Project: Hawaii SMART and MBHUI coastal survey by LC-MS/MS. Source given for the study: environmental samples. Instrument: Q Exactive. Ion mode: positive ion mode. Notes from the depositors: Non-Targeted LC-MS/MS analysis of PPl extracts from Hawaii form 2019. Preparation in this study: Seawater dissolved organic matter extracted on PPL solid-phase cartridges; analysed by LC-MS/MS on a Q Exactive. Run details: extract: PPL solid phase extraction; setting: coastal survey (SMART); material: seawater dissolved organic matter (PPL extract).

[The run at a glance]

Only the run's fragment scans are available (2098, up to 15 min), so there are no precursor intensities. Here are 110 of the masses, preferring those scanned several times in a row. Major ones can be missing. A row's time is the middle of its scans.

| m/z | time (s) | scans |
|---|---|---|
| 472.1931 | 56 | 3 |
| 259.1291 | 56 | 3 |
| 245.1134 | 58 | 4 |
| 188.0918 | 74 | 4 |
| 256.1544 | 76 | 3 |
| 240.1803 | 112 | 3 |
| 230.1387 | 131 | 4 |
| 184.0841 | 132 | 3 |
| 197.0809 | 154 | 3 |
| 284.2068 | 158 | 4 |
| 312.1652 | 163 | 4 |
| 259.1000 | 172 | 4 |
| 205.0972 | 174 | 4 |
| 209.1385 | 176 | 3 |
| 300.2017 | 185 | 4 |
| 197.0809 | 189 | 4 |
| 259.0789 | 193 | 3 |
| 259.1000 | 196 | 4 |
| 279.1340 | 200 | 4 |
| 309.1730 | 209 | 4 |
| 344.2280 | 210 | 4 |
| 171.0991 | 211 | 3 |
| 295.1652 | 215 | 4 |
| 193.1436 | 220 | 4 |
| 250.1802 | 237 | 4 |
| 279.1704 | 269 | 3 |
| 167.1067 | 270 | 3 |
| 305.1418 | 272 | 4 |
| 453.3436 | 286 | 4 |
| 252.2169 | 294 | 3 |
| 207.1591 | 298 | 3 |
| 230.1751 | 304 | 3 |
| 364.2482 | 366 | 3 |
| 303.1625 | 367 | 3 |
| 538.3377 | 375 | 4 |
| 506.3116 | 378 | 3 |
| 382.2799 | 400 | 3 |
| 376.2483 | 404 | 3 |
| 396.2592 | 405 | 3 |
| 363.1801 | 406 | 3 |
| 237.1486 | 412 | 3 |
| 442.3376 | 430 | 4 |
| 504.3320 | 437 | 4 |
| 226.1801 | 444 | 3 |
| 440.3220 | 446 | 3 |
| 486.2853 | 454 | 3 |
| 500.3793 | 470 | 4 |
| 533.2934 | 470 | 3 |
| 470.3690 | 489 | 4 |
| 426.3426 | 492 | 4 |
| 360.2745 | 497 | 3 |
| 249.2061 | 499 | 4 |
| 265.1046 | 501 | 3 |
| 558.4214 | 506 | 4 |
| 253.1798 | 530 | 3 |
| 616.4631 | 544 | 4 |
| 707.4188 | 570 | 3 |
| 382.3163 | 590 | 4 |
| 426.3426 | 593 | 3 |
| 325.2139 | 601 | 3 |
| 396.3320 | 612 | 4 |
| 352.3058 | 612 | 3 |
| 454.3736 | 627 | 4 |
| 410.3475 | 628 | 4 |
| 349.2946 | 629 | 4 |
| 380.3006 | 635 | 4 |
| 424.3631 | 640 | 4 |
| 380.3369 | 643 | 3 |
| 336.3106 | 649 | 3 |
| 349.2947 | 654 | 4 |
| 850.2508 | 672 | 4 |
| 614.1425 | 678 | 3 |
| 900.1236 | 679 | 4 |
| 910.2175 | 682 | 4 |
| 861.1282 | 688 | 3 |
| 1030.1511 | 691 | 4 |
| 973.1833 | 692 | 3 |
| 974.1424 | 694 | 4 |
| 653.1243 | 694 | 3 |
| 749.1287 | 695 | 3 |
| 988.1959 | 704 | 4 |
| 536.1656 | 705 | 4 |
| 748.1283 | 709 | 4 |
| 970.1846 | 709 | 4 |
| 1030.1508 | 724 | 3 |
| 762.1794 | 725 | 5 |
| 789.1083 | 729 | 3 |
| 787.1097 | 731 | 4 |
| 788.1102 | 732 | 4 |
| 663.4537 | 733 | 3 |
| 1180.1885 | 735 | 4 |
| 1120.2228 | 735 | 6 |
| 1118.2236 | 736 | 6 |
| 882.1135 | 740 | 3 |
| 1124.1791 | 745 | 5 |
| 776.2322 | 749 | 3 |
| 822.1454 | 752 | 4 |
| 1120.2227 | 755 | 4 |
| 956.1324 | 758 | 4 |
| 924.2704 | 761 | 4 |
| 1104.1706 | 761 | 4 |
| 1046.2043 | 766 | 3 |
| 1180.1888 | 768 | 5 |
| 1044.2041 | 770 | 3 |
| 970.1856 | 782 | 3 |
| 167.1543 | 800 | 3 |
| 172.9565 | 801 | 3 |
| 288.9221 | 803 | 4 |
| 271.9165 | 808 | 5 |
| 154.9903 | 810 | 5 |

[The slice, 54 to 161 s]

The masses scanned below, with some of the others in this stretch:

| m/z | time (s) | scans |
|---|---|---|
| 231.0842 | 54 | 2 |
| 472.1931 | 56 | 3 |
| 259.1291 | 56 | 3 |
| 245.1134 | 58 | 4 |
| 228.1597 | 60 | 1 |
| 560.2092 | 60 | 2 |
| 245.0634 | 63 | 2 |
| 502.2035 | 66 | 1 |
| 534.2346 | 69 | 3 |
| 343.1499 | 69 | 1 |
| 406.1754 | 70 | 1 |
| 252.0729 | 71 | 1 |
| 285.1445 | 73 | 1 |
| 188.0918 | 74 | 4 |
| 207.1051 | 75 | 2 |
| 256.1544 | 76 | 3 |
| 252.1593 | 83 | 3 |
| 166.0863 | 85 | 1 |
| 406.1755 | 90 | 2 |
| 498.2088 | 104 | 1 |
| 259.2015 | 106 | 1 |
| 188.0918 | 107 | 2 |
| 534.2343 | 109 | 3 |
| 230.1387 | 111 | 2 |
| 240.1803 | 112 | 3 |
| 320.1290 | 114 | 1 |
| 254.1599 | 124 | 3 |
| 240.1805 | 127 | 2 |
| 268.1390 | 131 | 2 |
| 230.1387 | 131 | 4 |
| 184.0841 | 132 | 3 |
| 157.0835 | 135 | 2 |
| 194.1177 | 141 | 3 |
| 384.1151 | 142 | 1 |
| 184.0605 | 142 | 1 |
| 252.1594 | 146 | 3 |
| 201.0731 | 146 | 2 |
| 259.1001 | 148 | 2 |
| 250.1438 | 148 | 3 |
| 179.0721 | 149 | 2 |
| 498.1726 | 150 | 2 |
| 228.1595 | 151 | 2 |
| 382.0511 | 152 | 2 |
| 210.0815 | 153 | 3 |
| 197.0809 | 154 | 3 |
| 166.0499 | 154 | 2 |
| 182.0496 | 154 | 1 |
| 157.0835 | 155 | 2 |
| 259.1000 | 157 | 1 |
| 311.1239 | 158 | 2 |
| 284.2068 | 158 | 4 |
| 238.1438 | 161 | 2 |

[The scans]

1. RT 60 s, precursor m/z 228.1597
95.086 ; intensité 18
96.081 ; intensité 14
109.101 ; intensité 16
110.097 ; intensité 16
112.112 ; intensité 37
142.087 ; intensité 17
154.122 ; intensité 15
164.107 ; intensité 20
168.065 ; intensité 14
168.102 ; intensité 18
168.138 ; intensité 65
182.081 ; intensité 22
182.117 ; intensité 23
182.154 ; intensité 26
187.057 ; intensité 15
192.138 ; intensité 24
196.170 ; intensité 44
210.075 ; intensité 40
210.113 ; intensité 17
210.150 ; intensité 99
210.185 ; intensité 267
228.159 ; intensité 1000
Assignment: Fragments: 210.150 C12H20NO2+, 168.138 C10H18NO+, 112.112 C7H14N+. Ion formula probably C12H22NO3+.

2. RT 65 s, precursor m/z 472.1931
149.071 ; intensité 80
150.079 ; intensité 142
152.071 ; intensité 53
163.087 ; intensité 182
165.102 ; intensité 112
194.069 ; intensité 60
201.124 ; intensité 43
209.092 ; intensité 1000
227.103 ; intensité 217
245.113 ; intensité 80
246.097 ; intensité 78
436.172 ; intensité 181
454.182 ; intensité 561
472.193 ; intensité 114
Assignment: Fragments: 454.182 C20H28N3O9+, 227.103 C10H15N2O4+, 209.092 C10H13N2O3+, 163.087 C9H11N2O+. Ion formula probably C20H30N3O10+. (p = 0.64)

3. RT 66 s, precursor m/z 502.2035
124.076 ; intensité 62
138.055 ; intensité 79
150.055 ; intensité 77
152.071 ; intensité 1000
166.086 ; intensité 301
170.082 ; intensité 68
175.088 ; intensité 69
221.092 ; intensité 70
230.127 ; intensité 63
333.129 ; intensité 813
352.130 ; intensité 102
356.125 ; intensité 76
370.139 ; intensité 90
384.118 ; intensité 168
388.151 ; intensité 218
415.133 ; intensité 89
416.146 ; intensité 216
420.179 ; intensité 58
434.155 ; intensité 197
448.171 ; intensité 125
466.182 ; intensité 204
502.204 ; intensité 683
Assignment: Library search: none. Tentative formulas, best first: C21H32N3O11+ 0.32. Neutral losses: 2 H2O to 466.182. Small ions: 170.082 C8H12NO3+, 152.071 C8H10NO2+, 138.055 C7H8NO2+, 124.076 C7H10NO+.

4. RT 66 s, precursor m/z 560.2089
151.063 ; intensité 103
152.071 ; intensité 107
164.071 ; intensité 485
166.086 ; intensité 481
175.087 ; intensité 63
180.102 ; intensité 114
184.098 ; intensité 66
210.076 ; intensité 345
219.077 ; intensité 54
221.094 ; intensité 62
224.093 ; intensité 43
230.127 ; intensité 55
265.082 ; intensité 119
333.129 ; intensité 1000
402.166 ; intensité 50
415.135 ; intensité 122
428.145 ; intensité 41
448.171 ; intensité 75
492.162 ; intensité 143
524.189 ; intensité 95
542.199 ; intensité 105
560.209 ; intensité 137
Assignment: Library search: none. Tentative formulas, best first: C23H34N3O13+ 0.40. Neutral losses: H2O to 542.199. Small ions: 152.071 C8H10NO2+.

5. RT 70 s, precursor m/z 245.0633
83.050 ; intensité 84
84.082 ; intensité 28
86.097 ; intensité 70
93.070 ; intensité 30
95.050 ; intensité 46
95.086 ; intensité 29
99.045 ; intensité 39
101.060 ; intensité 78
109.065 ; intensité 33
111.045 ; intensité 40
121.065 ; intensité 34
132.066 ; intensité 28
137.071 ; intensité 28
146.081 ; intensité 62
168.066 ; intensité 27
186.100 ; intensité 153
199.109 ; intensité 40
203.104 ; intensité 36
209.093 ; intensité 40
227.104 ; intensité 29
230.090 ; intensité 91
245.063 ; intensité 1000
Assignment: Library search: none. No formula scored well. Small ions: 121.065 C8H9O+, 101.060 C5H9O2+, 99.045 C5H7O2+, 95.050 C6H7O+, 83.050 C5H7O+.

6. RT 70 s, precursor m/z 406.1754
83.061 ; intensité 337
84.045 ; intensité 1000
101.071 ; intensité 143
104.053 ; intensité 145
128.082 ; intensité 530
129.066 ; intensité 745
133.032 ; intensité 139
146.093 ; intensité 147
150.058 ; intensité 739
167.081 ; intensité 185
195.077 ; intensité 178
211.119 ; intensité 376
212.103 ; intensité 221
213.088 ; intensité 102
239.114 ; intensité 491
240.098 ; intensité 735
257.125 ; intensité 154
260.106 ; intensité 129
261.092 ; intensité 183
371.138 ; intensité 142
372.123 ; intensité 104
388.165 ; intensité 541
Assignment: Peaks explained: 388.165 C15H26N5O5S+, 240.098 C10H14N3O4+, 150.058 C5H12NO2S+, 129.066 C5H9N2O2+, 128.082 C5H10N3O+, 84.045 C4H6NO+. [M+H]+ of C15H27N5O6S; a weak lead is Gln-Gln-Met, CSCCC(NC(=O)C(CCC(N)=O)NC(=O)C(N)CCC(N)=O)C(=O)O or something close to it. (p = 0.54)

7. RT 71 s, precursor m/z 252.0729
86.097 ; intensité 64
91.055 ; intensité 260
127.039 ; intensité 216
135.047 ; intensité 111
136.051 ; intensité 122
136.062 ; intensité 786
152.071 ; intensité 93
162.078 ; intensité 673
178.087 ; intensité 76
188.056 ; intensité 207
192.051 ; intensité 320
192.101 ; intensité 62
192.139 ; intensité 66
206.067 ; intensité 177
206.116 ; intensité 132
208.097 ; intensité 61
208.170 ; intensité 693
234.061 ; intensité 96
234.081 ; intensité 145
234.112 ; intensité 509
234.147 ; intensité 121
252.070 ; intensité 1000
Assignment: Assigned product ions: 192.051 C7H6N5O2+, 162.078 C7H8N5+, 127.039 C6H7O3+. Likely formula C9H9N5O4 ([M+H]+, ion C9H10N5O4+). (p = 0.84). Class: Carboxylic acids and derivatives.
Ranked candidates for C9H9N5O4 [M+H]+:
2-(9H-purin-6-ylamino)butanedioic acid, O=C(O)CC(Nc1ncnc2[nH]cnc12)C(=O)O, p=38%
2-(6-aminopurin-9-yl)butanedioic acid, Nc1ncnc2c1ncn2C(CC(=O)O)C(=O)O, p=5%
not listed, p=57%

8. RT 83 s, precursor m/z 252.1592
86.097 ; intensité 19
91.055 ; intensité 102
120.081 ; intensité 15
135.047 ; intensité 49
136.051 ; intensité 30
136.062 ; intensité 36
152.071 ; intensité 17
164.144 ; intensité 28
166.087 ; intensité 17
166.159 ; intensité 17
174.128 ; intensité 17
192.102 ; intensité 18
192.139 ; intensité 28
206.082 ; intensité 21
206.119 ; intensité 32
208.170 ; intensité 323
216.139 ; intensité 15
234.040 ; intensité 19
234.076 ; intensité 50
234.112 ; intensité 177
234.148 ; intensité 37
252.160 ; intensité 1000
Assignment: Assigned product ions: 208.170 C13H22NO+, 206.119 C12H16NO2+, 164.144 C11H18N+, 91.055 C7H7+. Ion formula probably C14H22NO3+. (p = 0.79)

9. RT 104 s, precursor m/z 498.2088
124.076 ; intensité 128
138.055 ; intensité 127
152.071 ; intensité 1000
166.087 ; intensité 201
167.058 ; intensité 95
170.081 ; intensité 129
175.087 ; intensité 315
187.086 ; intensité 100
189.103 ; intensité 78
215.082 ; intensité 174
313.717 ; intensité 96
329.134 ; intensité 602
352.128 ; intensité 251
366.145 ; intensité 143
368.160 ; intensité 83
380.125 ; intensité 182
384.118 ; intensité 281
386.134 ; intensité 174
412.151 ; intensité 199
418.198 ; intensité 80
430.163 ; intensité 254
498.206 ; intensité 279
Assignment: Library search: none. No formula scored well. Small ions: 170.081 C8H12NO3+, 166.087 C9H12NO2+, 152.071 C8H10NO2+, 138.055 C7H8NO2+, 124.076 C7H10NO+.

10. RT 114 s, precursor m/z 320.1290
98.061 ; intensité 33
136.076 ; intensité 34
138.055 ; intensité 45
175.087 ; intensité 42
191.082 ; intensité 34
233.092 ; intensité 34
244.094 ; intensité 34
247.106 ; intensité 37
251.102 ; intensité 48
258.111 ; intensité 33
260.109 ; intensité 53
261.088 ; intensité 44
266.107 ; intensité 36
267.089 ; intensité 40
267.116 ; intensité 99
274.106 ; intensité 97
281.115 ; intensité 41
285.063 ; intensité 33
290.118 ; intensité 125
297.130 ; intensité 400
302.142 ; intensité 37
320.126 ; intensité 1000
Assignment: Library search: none. No formula scored well. Neutral losses: C2H4O2 to 260.109. Small ions: 138.055 C7H8NO2+, 136.076 C8H10NO+, 98.061 C5H8NO+.

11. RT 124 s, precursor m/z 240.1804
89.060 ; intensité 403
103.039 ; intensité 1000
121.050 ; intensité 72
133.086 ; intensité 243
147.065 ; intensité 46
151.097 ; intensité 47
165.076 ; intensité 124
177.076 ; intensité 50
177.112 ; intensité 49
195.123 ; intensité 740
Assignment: Fragments: 195.123 C8H19O5+, 121.050 C4H9O4+, 103.039 C4H7O3+, 89.060 C4H9O2+. Likely formula C10H22O5 ([M+NH4]+, ion C10H26NO5+). (p = 0.81)

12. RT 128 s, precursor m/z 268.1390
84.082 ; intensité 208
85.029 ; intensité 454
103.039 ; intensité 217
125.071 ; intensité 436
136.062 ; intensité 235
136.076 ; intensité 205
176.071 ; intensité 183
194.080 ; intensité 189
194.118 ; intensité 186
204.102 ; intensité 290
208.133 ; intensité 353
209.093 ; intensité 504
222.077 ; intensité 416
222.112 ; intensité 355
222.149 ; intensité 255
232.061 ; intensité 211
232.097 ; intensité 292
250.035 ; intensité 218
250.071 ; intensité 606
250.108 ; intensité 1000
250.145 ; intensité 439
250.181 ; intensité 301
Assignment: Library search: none. No formula scored well. Small ions: 136.062 C5H6N5+, 125.071 C6H9N2O+, 103.039 C4H7O3+, 85.029 C4H5O2+. Possible markers: 136.062 (protonated adenine).

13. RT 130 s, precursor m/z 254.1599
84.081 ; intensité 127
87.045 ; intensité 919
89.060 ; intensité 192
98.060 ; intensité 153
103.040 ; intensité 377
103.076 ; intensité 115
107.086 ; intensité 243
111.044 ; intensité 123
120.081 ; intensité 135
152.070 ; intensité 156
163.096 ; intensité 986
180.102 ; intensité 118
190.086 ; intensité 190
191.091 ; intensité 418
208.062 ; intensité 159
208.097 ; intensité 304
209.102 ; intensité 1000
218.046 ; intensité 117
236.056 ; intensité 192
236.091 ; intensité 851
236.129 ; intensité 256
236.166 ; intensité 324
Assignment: Peaks explained: 209.102 C8H17O6+, 191.091 C8H15O5+, 163.096 C7H15O4+, 107.086 C8H11+, 103.040 C4H7O3+, 87.045 C4H7O2+. Likely formula C10H20O6 ([M+NH4]+, ion C10H24NO6+). (p = 0.76)

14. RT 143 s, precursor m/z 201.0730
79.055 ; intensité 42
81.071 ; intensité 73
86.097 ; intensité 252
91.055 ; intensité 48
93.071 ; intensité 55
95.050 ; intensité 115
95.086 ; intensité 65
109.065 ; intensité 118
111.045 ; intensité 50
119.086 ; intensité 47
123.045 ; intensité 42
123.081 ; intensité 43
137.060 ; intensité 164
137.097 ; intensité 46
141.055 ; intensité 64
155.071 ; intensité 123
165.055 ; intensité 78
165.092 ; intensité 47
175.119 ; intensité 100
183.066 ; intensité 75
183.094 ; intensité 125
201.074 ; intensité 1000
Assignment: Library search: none. No formula scored well. Small ions: 91.055 C7H7+. Possible markers: 91.055 (benzyl or tropylium).

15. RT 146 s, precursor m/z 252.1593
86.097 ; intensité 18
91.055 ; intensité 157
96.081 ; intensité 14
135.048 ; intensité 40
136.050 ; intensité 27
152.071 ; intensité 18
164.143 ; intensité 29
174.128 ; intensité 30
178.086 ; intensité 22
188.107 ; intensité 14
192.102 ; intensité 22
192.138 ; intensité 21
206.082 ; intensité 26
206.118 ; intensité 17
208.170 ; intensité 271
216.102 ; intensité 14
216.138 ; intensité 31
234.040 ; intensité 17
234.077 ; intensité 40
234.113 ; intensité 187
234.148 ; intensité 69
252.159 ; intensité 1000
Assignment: Fragment formulas: 208.170 C13H22NO+, 91.055 C7H7+. Ion formula probably C14H22NO3+. (p = 0.79)

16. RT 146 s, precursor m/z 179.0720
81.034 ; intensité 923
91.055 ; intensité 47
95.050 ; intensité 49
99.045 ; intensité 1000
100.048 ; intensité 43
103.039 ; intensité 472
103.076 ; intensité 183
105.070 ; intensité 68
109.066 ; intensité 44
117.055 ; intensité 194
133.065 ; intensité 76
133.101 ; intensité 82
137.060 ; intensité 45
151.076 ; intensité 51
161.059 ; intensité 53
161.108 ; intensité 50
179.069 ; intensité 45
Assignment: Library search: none. No formula scored well. Small ions: 117.055 C5H9O3+, 105.070 C8H9+, 103.076 C5H11O2+, 99.045 C5H7O2+, 81.034 C5H5O+.

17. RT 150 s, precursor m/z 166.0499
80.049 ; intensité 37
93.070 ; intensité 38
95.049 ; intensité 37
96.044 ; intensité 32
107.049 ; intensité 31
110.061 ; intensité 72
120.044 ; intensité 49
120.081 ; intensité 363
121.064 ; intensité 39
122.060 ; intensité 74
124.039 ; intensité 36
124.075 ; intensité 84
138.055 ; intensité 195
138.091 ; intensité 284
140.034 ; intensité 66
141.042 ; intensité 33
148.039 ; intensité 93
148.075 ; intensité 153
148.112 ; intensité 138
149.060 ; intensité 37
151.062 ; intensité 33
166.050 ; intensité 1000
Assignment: Fragment formulas: 148.039 C8H6NO2+, 138.055 C7H8NO2+. Ion formula probably C8H8NO3+.

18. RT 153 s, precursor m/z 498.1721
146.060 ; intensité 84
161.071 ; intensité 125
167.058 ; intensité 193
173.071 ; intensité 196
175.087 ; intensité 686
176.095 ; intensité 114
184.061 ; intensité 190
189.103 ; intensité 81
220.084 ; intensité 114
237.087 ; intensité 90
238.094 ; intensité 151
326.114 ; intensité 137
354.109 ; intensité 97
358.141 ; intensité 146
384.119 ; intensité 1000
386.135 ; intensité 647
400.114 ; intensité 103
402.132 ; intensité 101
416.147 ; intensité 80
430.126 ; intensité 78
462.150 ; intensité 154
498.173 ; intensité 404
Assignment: Likely calcium adduct ion: CaC17H34N2O12+. (p = 0.53)

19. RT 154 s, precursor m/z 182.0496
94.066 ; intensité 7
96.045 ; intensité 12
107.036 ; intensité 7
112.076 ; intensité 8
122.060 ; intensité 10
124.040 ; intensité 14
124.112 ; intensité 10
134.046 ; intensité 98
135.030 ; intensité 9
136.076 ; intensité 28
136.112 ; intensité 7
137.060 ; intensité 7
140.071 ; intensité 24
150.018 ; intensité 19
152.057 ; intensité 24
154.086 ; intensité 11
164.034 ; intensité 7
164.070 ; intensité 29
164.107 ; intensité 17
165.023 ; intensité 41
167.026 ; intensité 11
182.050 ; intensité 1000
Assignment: Assigned product ions: 165.023 C6H5N4S+, 134.046 C5H4N5+, 107.036 C4H3N4+. Likely formula C6H7N5S ([M+H]+, ion C6H8N5S+).

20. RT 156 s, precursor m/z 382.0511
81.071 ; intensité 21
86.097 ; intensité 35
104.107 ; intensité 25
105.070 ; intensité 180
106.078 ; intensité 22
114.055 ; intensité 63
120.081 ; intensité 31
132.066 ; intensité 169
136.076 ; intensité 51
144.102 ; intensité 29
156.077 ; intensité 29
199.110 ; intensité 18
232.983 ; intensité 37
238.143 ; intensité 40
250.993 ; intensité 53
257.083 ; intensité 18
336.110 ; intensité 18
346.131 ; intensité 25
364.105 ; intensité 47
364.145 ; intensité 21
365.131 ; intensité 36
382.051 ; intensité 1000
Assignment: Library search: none. No formula scored well. Small ions: 136.076 C8H10NO+, 132.066 C5H10NO3+, 114.055 C5H8NO2+, 105.070 C8H9+, 86.097 C5H12N+. Possible markers: 136.076 (tyrosine immonium), 86.097 (leucine or isoleucine immonium).

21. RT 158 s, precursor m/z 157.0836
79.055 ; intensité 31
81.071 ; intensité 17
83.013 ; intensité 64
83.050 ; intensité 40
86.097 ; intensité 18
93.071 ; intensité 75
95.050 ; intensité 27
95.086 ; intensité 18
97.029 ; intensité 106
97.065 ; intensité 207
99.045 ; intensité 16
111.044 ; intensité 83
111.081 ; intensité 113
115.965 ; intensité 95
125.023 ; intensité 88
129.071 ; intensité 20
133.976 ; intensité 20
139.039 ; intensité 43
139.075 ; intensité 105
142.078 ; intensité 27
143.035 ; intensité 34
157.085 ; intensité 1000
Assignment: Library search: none. No formula scored well. Small ions: 111.044 C6H7O2+, 99.045 C5H7O2+, 97.029 C5H5O2+, 83.050 C5H7O+, 83.013 C4H3O2+.

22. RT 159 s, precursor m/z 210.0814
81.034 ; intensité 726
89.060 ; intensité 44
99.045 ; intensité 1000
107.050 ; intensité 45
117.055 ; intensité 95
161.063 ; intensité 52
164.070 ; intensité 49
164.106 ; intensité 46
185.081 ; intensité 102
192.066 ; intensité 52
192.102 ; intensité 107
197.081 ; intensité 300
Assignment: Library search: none. No formula scored well. Small ions: 117.055 C5H9O3+.

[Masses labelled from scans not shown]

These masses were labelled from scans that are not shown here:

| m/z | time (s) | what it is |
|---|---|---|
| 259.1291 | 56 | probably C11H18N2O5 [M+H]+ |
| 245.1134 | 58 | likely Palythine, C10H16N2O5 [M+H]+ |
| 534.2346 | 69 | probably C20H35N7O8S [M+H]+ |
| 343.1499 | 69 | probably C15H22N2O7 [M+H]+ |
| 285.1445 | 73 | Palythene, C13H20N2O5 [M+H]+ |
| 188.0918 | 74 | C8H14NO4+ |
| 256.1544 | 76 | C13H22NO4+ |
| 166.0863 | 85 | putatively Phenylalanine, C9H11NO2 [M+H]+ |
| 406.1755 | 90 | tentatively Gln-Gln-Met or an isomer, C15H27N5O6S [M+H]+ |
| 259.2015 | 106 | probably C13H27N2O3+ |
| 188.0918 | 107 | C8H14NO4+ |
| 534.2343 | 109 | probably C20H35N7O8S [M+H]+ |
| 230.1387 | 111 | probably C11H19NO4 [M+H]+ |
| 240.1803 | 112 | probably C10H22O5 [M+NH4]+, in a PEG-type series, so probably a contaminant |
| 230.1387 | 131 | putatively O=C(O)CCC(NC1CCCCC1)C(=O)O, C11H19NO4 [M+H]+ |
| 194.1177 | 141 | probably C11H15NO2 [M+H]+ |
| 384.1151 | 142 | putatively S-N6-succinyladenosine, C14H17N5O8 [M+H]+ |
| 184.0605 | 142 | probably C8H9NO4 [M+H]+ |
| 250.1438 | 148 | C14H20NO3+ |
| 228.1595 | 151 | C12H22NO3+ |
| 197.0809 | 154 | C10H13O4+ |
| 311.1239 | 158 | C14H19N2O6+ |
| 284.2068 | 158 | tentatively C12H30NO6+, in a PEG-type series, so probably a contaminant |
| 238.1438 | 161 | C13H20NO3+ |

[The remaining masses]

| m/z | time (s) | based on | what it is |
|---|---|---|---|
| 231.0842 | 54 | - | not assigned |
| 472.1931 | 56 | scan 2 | tentatively C20H30N3O10+ |
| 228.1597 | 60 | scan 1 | tentatively C12H22NO3+ |
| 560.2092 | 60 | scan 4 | not assigned |
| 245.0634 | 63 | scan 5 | not assigned |
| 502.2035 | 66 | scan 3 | not assigned |
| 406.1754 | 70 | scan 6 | tentatively Gln-Gln-Met or an isomer, C15H27N5O6S [M+H]+ |
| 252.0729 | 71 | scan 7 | probably C9H9N5O4 [M+H]+ |
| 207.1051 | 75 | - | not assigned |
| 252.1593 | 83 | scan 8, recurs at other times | tentatively C14H22NO3+ (perhaps background, or a peak's tail) |
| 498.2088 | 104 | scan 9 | not assigned |
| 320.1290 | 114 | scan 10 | not assigned |
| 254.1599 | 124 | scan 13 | probably C10H20O6 [M+NH4]+ |
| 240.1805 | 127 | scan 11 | probably C10H22O5 [M+NH4]+, in a PEG-type series, so probably a contaminant |
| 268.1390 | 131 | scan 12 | not assigned |
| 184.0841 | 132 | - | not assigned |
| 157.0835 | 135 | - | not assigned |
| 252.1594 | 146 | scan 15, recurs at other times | tentatively C14H22NO3+ (perhaps background, or a peak's tail) |
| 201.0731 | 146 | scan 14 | not assigned |
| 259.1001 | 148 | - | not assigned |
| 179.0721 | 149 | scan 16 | not assigned |
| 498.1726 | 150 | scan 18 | probably a calcium adduct ion |
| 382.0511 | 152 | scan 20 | not assigned |
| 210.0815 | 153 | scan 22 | not assigned |
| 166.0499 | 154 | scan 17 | tentatively C8H8NO3+ |
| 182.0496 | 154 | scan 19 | probably C6H7N5S [M+H]+ |
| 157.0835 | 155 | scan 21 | not assigned |
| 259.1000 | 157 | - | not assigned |